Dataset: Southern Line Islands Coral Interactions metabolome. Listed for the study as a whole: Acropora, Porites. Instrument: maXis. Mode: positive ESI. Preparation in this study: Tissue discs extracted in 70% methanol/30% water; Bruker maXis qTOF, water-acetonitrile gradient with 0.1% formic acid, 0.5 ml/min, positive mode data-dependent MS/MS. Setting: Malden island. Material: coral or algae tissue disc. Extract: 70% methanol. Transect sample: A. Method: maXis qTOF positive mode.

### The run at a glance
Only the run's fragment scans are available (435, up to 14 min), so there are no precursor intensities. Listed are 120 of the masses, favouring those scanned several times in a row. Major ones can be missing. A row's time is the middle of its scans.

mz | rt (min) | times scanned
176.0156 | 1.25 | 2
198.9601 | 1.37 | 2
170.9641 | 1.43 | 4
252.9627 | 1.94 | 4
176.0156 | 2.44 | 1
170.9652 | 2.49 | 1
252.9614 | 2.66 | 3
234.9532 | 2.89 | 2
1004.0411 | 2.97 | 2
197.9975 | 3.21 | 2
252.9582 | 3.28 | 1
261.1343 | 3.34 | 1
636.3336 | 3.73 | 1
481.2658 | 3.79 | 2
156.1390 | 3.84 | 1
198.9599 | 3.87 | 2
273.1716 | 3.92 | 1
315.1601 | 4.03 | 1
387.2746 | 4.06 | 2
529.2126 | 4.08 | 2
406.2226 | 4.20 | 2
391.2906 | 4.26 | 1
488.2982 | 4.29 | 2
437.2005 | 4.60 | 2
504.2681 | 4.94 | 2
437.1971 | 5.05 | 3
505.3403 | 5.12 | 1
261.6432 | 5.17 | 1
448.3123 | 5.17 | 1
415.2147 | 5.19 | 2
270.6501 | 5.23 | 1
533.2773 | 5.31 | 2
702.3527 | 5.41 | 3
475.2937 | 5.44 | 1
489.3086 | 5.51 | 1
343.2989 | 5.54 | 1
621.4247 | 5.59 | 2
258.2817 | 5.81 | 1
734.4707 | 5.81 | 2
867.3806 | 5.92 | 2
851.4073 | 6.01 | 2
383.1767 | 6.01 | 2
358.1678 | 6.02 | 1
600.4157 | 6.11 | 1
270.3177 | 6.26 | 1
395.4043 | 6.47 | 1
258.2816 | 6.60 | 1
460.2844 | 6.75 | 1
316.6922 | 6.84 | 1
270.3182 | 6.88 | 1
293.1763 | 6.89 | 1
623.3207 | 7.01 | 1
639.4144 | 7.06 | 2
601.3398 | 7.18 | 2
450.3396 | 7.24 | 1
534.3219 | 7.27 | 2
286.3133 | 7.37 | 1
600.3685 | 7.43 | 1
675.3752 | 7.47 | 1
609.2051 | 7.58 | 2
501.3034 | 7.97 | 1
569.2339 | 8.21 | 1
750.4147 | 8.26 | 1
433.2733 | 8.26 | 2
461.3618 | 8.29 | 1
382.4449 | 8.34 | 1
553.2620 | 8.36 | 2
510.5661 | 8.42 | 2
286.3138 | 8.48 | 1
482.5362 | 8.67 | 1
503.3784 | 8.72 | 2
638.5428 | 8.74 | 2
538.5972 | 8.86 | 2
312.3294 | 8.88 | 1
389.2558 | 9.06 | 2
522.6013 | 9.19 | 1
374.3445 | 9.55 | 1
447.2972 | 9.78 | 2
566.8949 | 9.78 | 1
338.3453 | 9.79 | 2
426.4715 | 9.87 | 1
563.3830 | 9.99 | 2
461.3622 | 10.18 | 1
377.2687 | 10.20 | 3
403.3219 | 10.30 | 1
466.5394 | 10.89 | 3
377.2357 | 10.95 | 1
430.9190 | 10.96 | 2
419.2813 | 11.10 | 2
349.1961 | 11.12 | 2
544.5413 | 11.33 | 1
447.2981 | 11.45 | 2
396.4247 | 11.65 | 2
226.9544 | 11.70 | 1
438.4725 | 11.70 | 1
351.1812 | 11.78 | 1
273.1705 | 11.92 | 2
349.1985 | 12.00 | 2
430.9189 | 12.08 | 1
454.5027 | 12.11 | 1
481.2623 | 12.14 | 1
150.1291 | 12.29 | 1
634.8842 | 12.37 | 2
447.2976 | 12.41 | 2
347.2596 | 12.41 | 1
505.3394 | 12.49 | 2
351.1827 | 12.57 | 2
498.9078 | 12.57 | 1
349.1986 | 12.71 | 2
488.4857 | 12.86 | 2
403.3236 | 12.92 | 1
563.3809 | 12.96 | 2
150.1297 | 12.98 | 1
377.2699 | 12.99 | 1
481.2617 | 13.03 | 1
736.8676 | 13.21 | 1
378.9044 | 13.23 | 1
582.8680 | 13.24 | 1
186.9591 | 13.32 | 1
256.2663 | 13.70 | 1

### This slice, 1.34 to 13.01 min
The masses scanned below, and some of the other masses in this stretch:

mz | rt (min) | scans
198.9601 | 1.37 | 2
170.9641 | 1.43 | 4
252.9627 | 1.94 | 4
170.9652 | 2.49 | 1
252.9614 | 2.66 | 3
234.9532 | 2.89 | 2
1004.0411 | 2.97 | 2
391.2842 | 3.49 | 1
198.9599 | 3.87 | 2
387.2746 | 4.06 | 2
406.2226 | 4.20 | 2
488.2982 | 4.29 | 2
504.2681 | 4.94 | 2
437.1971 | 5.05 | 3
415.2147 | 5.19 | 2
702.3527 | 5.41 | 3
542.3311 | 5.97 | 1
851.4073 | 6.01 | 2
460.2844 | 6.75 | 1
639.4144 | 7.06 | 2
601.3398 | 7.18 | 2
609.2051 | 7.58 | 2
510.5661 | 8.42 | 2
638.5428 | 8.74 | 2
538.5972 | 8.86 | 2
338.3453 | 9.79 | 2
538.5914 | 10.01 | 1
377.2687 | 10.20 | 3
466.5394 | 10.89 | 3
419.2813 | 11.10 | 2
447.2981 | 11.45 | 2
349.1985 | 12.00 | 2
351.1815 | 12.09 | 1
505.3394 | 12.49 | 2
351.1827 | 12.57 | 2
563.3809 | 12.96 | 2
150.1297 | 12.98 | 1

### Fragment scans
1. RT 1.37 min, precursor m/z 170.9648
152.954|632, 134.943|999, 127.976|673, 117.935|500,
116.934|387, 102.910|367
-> Likely inorganic or metal-containing ion. A better scan would help confirm this.

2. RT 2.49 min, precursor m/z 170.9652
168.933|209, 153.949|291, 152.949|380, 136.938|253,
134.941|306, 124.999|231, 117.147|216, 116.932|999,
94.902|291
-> Likely inorganic or metal-containing ion. A better scan would help confirm this.

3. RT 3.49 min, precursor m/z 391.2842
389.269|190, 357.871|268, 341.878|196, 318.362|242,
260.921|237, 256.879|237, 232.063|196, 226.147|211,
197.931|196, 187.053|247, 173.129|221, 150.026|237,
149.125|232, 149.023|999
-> Tentative composition C24H39O4+. Much of the strong signal is not assigned to this ion.

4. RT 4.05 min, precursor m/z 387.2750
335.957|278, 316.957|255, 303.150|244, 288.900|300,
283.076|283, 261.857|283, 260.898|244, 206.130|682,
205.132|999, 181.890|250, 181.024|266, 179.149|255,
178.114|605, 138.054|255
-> Composition C20H36N4NaO2+; not identified further. A better scan would help confirm this. Much of the strong signal is not assigned to this ion.

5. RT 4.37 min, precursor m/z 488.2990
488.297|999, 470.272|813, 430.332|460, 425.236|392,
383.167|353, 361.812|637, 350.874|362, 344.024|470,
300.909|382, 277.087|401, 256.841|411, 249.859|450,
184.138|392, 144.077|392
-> Tentative composition C26H43NNaO6+. This ion alone may not settle the call. Much of the strong signal is not assigned to this ion.

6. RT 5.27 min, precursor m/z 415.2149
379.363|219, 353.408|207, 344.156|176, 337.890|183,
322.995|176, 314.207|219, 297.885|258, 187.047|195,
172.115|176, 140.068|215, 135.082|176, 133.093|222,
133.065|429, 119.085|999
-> Tentative composition C24H31O6+. Much of the strong signal is not assigned to this ion.

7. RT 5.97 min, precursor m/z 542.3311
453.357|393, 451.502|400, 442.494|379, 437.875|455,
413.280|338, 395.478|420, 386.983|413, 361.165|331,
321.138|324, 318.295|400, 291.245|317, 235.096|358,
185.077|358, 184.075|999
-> Tentative composition C28H49NO7P+. A better scan would help confirm this. Much of the strong signal is not assigned to this ion.

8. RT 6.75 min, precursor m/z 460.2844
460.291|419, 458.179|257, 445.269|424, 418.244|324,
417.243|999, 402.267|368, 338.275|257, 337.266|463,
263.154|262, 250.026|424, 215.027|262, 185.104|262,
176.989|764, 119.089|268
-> Tentative composition C21H44NNaO6P+. This ion alone may not settle the call.

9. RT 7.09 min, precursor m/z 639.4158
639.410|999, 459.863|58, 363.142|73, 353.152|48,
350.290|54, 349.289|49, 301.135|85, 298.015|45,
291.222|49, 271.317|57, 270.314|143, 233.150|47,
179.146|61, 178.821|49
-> Tentative composition C33H60NaO10+. This ion alone may not settle the call.

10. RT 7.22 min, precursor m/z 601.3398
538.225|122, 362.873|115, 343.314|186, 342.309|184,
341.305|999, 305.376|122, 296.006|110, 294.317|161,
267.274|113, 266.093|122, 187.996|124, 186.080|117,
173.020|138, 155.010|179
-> Tentatively the lipid LPI 18:0 (C27H53O12P, [M+H]+).
Fragment ions:
m/z 155.010 C3H8O5P+
m/z 173.020 C3H10O6P+
m/z 341.305 C21H41O3+

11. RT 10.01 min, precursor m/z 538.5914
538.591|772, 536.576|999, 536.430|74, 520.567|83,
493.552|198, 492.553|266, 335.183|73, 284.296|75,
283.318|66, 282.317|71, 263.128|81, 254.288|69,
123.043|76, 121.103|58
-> Tentative composition C36H76NO+.

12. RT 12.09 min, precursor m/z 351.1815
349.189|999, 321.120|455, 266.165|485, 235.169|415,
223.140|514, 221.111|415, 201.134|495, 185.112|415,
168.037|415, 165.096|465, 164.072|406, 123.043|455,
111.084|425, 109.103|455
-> Tentative composition C17H28NaO6+. The call may need more than this one scan. Much of the strong signal is not assigned to this ion.

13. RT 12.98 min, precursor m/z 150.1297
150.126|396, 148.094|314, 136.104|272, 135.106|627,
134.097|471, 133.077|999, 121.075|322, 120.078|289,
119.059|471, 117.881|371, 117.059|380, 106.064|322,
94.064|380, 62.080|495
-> Composition C10H16N+; not identified further. A better scan would help confirm this. Much of the strong signal is not assigned to this ion.

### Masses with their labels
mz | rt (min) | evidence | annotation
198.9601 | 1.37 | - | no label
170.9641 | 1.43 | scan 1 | probably an inorganic or metal-containing ion
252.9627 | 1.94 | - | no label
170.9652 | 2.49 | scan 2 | probably an inorganic or metal-containing ion
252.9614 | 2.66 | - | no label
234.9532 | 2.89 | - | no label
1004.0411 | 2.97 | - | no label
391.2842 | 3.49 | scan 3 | tentatively C24H39O4+ (the spectrum may be mixed)
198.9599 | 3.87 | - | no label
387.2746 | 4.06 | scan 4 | probably C20H36N4NaO2+ (the spectrum may be mixed)
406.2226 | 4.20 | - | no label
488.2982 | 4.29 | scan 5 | tentatively C26H43NNaO6+ (the spectrum may be mixed)
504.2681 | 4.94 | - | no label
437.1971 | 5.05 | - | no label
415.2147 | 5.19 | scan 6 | tentatively C24H31O6+ (the spectrum may be mixed)
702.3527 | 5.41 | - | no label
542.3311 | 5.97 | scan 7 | tentatively C28H49NO7P+ (the spectrum may be mixed)
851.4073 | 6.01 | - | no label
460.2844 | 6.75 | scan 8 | tentatively C21H44NNaO6P+
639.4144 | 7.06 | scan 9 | tentatively C33H60NaO10+
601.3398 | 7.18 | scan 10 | tentatively LPI 18:0, C27H53O12P [M+H]+
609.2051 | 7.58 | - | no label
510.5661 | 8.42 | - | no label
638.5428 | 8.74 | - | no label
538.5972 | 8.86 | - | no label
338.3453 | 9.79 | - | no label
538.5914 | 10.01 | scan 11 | tentatively C36H76NO+
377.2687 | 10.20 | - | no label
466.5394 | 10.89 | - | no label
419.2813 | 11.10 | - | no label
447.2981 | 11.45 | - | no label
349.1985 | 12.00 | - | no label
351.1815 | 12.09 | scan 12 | tentatively C17H28NaO6+ (the spectrum may be mixed)
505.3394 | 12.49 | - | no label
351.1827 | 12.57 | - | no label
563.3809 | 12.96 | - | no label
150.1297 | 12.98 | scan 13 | probably C10H16N+ (the spectrum may be mixed)